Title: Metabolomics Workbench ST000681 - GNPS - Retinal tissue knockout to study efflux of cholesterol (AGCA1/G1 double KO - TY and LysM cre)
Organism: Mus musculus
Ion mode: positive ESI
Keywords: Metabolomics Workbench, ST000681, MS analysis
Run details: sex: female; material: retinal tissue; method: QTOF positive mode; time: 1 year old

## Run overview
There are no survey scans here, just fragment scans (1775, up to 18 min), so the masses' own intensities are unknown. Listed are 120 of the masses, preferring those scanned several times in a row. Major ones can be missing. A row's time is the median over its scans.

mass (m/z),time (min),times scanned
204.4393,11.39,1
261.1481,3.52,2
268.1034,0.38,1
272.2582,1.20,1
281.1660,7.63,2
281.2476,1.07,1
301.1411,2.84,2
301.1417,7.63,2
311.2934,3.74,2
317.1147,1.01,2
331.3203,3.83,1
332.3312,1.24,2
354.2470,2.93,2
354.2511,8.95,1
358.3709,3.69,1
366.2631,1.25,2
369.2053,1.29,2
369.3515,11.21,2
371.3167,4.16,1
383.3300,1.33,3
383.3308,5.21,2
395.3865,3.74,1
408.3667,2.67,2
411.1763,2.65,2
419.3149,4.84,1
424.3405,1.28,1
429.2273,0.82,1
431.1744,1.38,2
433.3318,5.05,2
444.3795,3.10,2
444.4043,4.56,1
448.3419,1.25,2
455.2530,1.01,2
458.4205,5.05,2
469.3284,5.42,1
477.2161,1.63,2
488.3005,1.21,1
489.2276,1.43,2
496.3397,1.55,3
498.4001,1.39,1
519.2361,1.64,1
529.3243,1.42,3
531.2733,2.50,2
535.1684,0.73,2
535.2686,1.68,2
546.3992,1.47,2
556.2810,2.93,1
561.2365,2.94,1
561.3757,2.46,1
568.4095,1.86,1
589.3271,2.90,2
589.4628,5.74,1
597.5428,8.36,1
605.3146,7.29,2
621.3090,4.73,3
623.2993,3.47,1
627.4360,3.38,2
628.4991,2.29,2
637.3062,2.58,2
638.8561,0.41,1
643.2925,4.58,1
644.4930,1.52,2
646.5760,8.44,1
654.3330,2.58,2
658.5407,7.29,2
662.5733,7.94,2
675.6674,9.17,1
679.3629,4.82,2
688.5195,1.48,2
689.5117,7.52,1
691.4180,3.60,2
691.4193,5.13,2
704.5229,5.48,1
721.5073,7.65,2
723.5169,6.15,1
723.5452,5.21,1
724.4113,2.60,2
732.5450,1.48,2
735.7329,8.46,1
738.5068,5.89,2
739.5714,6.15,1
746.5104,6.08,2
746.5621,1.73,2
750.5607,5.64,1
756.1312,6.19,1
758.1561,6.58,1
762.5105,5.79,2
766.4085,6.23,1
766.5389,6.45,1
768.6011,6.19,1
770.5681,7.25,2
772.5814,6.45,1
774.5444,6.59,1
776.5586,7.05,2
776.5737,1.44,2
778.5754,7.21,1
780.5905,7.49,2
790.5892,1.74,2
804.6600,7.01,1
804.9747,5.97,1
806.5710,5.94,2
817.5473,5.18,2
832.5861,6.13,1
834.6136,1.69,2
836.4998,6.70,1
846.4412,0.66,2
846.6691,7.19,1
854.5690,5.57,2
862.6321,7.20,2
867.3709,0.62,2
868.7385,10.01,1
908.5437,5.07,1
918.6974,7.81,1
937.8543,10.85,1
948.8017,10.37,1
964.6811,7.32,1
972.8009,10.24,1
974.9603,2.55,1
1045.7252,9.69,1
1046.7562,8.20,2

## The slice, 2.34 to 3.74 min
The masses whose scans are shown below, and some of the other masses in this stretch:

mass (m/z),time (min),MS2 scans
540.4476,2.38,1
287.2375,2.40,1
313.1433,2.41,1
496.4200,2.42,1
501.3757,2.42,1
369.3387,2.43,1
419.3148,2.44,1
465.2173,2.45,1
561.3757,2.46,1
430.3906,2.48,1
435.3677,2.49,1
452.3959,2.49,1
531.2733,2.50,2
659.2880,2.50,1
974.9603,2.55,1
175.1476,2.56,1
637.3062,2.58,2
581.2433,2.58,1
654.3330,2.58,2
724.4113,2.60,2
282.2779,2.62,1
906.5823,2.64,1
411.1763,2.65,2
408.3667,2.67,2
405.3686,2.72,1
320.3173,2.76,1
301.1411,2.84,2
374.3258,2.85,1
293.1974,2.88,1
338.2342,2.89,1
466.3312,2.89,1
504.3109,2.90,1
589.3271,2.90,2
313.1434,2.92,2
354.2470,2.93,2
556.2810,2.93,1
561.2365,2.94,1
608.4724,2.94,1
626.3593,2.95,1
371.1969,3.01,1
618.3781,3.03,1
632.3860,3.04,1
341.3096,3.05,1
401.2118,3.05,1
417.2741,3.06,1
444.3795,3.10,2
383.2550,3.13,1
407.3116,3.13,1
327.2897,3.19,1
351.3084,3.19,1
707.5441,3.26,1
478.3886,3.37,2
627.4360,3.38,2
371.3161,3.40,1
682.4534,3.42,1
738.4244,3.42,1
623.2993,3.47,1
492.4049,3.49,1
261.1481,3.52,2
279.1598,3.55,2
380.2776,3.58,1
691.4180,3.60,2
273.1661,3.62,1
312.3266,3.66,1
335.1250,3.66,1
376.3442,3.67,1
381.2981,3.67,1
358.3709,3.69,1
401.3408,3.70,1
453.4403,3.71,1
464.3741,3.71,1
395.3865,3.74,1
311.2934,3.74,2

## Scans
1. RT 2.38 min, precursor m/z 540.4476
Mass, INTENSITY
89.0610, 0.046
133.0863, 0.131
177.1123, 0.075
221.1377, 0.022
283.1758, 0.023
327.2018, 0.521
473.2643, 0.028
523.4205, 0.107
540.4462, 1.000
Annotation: Likely formula C28H58O8 ([M+NH4]+, ion C28H62NO8+).
Chance of each structure for C28H58O8 [M+NH4]+: CCCCCCCCCCCCCCOCCOCCOCCOCCOCCOCCOCCO, p=26%; CCCCCCCCCCCCC(C)OCCOCCOCCOCCOCCOCCOCCO (in silico), p=6%; not listed, p=68%
Peaks: m/z 283.1758 C12H27O7+; m/z 327.2018 C14H31O8+; m/z 523.4205 C28H59O8+ (NH3 lost); m/z 540.4462 precursor

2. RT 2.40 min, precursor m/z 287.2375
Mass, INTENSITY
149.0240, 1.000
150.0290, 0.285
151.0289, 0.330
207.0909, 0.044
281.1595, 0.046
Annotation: Ion formula C20H31O+; adduct and structure open. This scan alone may not settle the call. Some main peaks are unassigned, so the spectrum may be mixed.

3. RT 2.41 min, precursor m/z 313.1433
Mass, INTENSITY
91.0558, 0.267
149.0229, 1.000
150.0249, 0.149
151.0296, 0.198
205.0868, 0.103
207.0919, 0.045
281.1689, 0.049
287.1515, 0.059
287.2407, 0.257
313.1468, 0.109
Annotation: [M+H]+ of C19H20O4; probably Benzyl butyl phthalate, CCCCOC(=O)c1ccccc1C(=O)OCc1ccccc1 or a near isomer. Likely class: Benzene and substituted derivatives.
Chance of each structure for C19H20O4 [M+H]+: Benzyl butyl phthalate, CCCCOC(=O)c1ccccc1C(=O)OCc1ccccc1, p=18%; 1-O-butyl 2-O-(3-methylphenyl) benzene-1,2-dicarboxylate, CCCCOC(=O)c1ccccc1C(=O)Oc1cccc(C)c1, p=6%; 1-O-butyl 2-O-(2-methylphenyl) benzene-1,2-dicarboxylate, CCCCOC(=O)c1ccccc1C(=O)Oc1ccccc1C, p=3%; not listed, p=73%
Peaks: m/z 149.0229 C8H5O3+ (C11H16O lost); m/z 205.0868 C12H13O3+ (C7H8O lost); m/z 313.1468 precursor

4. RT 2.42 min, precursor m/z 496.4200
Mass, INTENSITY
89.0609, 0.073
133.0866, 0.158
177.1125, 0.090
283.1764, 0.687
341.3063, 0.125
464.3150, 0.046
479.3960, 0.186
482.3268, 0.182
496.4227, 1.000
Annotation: Likely formula C26H54O7 ([M+NH4]+, ion C26H58NO7+). Likely class: Organooxygen compounds.
Peaks: m/z 283.1764 C12H27O7+; m/z 479.3960 C26H55O7+ (NH3 lost); m/z 496.4227 precursor

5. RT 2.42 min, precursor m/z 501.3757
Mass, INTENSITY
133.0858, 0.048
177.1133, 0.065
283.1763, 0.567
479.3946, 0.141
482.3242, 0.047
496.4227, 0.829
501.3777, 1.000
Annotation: Comes out with scan 4, and the two masses fit one molecule, C26H54O7, as [M+NH4]+ there and [M+Na]+ here. So this ion is probably C26H54NaO7+.

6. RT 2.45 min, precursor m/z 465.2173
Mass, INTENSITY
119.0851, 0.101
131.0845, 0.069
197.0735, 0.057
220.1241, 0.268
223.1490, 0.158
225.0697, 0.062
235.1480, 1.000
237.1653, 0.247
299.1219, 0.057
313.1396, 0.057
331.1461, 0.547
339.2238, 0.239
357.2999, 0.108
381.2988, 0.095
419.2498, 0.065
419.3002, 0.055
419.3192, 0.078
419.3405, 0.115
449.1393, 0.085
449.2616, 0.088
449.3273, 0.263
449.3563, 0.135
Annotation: Candidate ion formulas, none certain: C28H34O4P+, score 0.09. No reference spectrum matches.

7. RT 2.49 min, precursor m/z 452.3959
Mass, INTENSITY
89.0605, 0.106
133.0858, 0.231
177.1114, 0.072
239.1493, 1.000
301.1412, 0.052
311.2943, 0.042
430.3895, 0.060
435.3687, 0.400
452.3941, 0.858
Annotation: Likely formula C24H50O6 ([M+NH4]+, ion C24H54NO6+). Likely class: Organooxygen compounds.
Chance of each structure for C24H50O6 [M+NH4]+: CCCCCCCCCCCCCCOCCOCCOCCOCCOCCO, p=43%; CCCCCCCCCCCCC(C)OCCOCCOCCOCCOCCO (in silico), p=5%; not listed, p=52%
Peaks: m/z 239.1493 C10H23O6+; m/z 435.3687 C24H51O6+ (NH3 lost); m/z 452.3941 precursor

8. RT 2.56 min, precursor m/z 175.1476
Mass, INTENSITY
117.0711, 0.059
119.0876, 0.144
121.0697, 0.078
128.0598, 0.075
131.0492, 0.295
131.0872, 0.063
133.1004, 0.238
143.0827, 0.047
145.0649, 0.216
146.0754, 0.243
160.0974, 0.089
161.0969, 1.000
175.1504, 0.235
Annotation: Best ion formula, uncertain: C13H19+. This scan alone may not settle the call. Some main peaks are unassigned, so the spectrum may be mixed.

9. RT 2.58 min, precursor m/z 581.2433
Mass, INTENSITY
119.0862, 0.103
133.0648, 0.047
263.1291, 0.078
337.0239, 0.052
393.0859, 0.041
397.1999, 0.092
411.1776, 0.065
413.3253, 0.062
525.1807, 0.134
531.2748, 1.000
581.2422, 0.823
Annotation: Precursor loses C4H8 to 525.1807. Low-mass fragments fit 119.0862 C9H11+. No confident formula. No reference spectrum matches.

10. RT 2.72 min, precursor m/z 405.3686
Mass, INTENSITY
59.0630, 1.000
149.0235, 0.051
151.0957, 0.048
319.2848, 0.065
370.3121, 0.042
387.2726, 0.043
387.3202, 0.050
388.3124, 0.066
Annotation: Best ion formula, uncertain: C22H49N2O4+. This ion alone may not settle the call.

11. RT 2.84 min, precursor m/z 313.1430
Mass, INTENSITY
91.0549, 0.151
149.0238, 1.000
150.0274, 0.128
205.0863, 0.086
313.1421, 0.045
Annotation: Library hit: Benzyl butyl phthalate; C19H20O4; [M+H]+; CCCCOC(=O)c1ccccc1C(=O)OCc1ccccc1. No standard was run, so an isomer is possible. Class: Benzenoids / Benzene and substituted derivatives.
Peaks: m/z 91.0549 C7H7+; m/z 149.0238 C8H5O3+ (C11H16O lost); m/z 205.0863 C12H13O3+ (C7H8O lost); m/z 313.1421 precursor

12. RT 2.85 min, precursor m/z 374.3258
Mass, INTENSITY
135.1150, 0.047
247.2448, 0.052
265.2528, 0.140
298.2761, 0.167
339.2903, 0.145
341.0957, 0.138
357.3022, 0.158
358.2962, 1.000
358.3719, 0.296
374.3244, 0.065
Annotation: Ion formula C21H44NO4+; adduct and structure open. Likely class: Glycerolipids.
Peaks: m/z 265.2528 C18H33O+; m/z 298.2761 C18H36NO2+ (C3H8O2 lost); m/z 339.2903 C21H39O3+ (H2O + NH3 lost); m/z 357.3022 C21H41O4+ (NH3 lost); m/z 358.2962 C20H40NO4+ (CH4 lost); m/z 374.3244 precursor

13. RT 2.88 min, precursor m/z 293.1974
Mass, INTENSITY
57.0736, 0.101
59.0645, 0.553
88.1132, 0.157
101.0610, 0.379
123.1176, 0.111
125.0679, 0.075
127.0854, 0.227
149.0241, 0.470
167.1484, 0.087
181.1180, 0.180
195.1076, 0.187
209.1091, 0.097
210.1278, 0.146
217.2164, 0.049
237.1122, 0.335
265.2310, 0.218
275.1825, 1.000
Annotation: Low-mass fragments fit 101.0610 C5H9O2+, 88.1132 C5H14N+. No confident formula. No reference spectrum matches.

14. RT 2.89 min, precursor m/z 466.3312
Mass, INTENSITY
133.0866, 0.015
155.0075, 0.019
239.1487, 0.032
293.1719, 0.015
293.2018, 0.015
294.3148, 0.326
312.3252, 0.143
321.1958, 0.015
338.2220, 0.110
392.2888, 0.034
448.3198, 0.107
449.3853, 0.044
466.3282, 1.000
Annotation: Likely formula C23H48NO6P ([M+H]+, ion C23H49NO6P+).
Peaks: m/z 294.3148 C20H40N+ (C3H9O6P lost); m/z 312.3252 C20H42NO+ (C3H7O5P lost); m/z 448.3198 C23H47NO5P+ (H2O lost); m/z 466.3282 precursor

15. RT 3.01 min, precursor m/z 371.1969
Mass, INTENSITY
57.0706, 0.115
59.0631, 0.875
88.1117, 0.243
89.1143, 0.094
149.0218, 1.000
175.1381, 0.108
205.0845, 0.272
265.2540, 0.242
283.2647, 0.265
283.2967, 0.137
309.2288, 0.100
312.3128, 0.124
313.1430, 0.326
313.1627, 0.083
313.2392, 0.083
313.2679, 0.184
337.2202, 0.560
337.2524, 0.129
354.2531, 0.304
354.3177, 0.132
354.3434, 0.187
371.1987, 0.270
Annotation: Best ion formula, uncertain: C21H27N2O4+. This scan alone may not settle the call. Some main peaks are unassigned, so the spectrum may be mixed.

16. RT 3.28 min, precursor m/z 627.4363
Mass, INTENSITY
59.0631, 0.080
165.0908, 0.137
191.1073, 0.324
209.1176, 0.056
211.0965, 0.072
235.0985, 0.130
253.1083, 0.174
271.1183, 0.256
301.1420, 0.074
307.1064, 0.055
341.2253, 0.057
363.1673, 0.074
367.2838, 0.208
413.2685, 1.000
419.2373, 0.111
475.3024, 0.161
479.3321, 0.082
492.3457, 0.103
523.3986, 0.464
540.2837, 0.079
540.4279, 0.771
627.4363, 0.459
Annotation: Best ion formula, uncertain: C37H59N2O6+.
Peaks: m/z 165.0908 C10H13O2+; m/z 191.1073 C12H15O2+; m/z 209.1176 C12H17O3+; m/z 211.0965 C11H15O4+; m/z 235.0985 C13H15O4+; m/z 253.1083 C13H17O5+; m/z 271.1183 C13H19O6+; m/z 479.3321 C35H43O+; m/z 523.3986 C31H55O6+ (C6H4N2 lost); m/z 627.4363 precursor

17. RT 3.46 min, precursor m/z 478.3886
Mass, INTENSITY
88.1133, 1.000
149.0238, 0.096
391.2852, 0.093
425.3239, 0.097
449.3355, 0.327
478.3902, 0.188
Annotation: Best ion formula, uncertain: C29H52NO4+.
Peaks: m/z 88.1133 C5H14N+; m/z 149.0238 C8H5O3+; m/z 391.2852 C24H39O4+ (C5H13N lost); m/z 478.3902 precursor

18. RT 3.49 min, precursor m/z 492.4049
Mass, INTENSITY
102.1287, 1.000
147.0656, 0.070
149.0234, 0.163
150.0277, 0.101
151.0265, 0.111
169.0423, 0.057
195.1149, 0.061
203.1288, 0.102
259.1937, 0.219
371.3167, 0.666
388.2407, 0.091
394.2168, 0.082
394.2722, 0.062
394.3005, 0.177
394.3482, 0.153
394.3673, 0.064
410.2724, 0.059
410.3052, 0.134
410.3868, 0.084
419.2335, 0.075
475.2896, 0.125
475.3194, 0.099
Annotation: Best ion formula, uncertain: C30H54NO4+. This scan alone may not settle the call.
Peaks: m/z 102.1287 C6H16N+; m/z 147.0656 C6H11O4+; m/z 149.0234 C8H5O3+; m/z 151.0265 C7H5NO3+•; m/z 203.1288 C10H19O4+; m/z 259.1937 C17H25NO+•; m/z 371.3167 C22H43O4+ (C8H11N lost); m/z 394.3482 C28H44N+; m/z 394.3673 C25H48NO2+ (C5H6O2 lost)

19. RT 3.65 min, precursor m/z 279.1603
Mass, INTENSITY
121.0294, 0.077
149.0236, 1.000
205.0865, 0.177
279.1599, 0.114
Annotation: [M+H]+ of C16H22O4; a weak lead is Dibutyl phthalate, CCCCOC(=O)c1ccccc1C(=O)OCCCC or something close to it. Likely class: Benzene and substituted derivatives.
Peaks: m/z 121.0294 C7H5O2+ (C9H18O2 lost); m/z 149.0236 C8H5O3+ (C8H18O lost); m/z 205.0865 C12H13O3+ (C4H10O lost); m/z 279.1599 precursor

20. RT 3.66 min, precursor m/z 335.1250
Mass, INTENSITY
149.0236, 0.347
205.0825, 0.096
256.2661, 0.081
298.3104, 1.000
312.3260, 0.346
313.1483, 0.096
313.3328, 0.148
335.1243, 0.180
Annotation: Ion formula C19H20NaO4+; adduct and structure open. This ion alone may not settle the call. Some main peaks are unassigned, so the spectrum may be mixed.

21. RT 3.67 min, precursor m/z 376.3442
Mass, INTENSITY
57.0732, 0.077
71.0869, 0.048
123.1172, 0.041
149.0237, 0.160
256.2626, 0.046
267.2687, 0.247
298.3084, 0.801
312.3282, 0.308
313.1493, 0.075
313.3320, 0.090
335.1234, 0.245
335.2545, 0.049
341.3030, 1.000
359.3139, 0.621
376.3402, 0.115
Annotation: Best ion formula, uncertain: C21H46NO4+. This scan alone may not settle the call.

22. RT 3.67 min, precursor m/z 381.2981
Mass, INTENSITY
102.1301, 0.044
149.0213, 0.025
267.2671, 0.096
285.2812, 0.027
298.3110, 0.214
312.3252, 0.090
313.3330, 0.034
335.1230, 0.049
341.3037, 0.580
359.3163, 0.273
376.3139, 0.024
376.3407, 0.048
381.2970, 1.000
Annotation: A weak lead: MG 18:0, C21H42O4, [M+Na]+. This ion alone may not settle the call.
Peaks: m/z 267.2671 C18H35O+ (C3H7NaO3 lost); m/z 285.2812 C18H37O2+ (C3H5NaO2 lost); m/z 341.3037 C21H41O3+ (HNaO lost); m/z 381.2970 precursor

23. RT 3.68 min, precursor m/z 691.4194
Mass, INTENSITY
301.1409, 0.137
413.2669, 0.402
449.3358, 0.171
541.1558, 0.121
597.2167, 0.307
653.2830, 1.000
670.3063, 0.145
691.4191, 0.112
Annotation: Likely formula C40H60O8 ([M+Na]+, ion C40H60NaO8+). Some main peaks are unassigned, so the spectrum may be mixed.

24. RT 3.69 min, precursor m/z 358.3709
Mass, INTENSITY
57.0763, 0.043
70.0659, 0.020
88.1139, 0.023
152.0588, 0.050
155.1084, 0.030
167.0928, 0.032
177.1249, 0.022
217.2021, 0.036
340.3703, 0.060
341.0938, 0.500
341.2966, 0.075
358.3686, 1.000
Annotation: Best ion formula, uncertain: C22H48NO2+. This scan alone may not settle the call.

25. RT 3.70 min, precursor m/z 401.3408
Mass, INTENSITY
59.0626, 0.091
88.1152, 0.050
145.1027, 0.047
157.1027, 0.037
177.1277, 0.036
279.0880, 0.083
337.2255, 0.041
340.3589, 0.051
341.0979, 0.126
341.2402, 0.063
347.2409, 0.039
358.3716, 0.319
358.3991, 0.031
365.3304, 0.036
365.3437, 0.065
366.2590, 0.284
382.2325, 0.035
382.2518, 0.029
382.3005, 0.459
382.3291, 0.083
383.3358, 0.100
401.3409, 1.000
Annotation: Likely formula C27H44O2 ([M+H]+, ion C27H45O2+). Some main peaks are unassigned, so the spectrum may be mixed.

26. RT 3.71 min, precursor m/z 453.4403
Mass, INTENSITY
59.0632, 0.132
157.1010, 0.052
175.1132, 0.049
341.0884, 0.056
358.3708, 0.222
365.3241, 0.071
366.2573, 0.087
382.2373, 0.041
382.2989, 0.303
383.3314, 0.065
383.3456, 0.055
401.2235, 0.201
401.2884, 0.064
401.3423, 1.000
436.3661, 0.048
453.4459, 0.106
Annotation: Best ion formula, uncertain: C28H57N2O2+. This ion alone may not settle the call. Some main peaks are unassigned, so the spectrum may be mixed.

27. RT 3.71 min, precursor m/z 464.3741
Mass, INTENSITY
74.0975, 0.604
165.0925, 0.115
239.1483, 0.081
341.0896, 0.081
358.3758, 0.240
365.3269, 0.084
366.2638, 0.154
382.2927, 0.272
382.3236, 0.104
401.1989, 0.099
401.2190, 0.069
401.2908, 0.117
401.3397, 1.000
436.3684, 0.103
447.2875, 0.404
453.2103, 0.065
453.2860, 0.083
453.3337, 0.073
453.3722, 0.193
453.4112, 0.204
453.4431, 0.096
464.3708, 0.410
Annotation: Best ion formula, uncertain: C28H50NO4+.
Peaks: m/z 74.0975 C4H12N+; m/z 165.0925 C10H13O2+; m/z 366.2638 C21H36NO4+ (C7H14 lost); m/z 382.3236 C27H42O+•; m/z 401.3397 C27H45O2+ (CH5NO2 lost); m/z 464.3708 precursor

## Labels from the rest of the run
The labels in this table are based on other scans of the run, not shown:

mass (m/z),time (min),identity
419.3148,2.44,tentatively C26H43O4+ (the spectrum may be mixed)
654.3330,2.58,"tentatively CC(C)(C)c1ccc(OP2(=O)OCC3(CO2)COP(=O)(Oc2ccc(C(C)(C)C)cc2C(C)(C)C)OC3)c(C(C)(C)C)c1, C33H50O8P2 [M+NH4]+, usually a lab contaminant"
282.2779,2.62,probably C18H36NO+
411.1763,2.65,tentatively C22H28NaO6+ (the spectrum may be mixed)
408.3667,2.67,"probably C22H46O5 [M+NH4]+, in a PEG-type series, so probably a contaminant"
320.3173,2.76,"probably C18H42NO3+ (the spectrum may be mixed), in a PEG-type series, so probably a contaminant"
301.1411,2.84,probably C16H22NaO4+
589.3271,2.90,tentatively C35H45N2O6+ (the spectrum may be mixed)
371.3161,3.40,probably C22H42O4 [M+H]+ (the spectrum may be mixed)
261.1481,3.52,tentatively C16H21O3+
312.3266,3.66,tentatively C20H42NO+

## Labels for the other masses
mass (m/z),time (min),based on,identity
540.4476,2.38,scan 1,"probably C28H58O8 [M+NH4]+, in a PEG-type series, so probably a contaminant"
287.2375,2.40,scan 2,probably C20H31O+ (the spectrum may be mixed)
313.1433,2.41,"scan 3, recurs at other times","likely Benzyl butyl phthalate or an isomer, C19H20O4 [M+H]+, usually a lab contaminant (perhaps background, or a peak's tail)"
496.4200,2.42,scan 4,"probably C26H54O7 [M+NH4]+, in a PEG-type series, so probably a contaminant"
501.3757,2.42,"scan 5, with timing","probably [M+Na]+ of the molecule that gives 496.4200 (C26H54O7), in a PEG-type series, so probably a contaminant"
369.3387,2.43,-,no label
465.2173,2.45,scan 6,no label
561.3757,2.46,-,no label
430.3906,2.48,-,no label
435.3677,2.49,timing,"probably [M+H]+ of the molecule that gives 452.3959 (C24H50O6), in a PEG-type series, so probably a contaminant"
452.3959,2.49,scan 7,"probably C24H50O6 [M+NH4]+, in a PEG-type series, so probably a contaminant"
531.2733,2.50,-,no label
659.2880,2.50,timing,"probably [M+Na]+ of the molecule that gives 654.3330 (C33H50O8P2), usually a lab contaminant"
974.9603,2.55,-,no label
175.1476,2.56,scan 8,tentatively C13H19+ (the spectrum may be mixed)
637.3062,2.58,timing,"probably [M+H]+ of the molecule that gives 654.3330 (C33H50O8P2), usually a lab contaminant"
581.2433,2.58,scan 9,no label
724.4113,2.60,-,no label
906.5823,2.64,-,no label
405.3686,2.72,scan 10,tentatively C22H49N2O4+
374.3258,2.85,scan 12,C21H44NO4+
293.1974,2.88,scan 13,no label
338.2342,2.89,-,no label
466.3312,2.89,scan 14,probably C23H48NO6P [M+H]+
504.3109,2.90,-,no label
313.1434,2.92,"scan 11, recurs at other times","putatively Benzyl butyl phthalate or an isomer, C19H20O4 [M+H]+, usually a lab contaminant (perhaps background, or a peak's tail)"
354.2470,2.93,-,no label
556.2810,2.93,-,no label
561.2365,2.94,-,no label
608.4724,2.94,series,"probably a PEG-type polymer or detergent, in a series 44.026 Da apart in neutral mass"
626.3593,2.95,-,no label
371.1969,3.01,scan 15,tentatively C21H27N2O4+ (the spectrum may be mixed)
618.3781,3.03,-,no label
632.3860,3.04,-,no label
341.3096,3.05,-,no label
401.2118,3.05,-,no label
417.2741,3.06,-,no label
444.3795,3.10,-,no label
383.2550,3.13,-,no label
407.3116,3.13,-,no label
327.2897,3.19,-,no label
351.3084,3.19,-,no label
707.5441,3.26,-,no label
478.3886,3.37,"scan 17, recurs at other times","tentatively C29H52NO4+ (perhaps background, or a peak's tail)"
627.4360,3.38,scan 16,tentatively C37H59N2O6+
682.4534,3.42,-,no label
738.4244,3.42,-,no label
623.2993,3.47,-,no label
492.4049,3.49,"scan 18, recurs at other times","tentatively C30H54NO4+ (perhaps background, or a peak's tail)"
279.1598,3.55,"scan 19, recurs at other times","tentatively Dibutyl phthalate or an isomer, C16H22O4 [M+H]+, usually a lab contaminant (perhaps background, or a peak's tail)"
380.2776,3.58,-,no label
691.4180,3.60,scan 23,probably C40H60O8 [M+Na]+ (the spectrum may be mixed)
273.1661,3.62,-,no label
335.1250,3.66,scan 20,probably C19H20NaO4+ (the spectrum may be mixed)
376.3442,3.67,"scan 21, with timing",probably [M+NH4]+ of the molecule that gives 381.2981 (tentatively MG 18:0)
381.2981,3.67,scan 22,"tentatively MG 18:0, C21H42O4 [M+Na]+"
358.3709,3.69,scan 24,tentatively C22H48NO2+
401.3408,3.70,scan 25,probably C27H44O2 [M+H]+ (the spectrum may be mixed)
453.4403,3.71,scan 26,tentatively C28H57N2O2+ (the spectrum may be mixed)
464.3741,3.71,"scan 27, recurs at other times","tentatively C28H50NO4+ (perhaps background, or a peak's tail)"
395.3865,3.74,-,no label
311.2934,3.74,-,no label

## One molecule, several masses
- At 2.42 min, 2 masses probably come from one molecule, C26H54O7, in a PEG-type series, so probably a contaminant: 496.4200 [M+NH4]+ and 501.3757 [M+Na]+.
- At 2.49 min, 2 masses probably come from one molecule, C24H50O6, in a PEG-type series, so probably a contaminant: 452.3959 [M+NH4]+ and 435.3677 [M+H]+.
- At 2.58 min, 3 masses probably come from one molecule, tentatively CC(C)(C)c1ccc(OP2(=O)OCC3(CO2)COP(=O)(Oc2ccc(C(C)(C)C)cc2C(C)(C)C)OC3)c(C(C)(C)C)c1 (C33H50O8P2), usually a lab contaminant: 654.3330 [M+NH4]+, 637.3062 [M+H]+ and 659.2880 [M+Na]+.
- At 3.67 min, 2 masses probably come from one molecule, tentatively MG 18:0 (C21H42O4): 381.2981 [M+Na]+ and 376.3442 [M+NH4]+.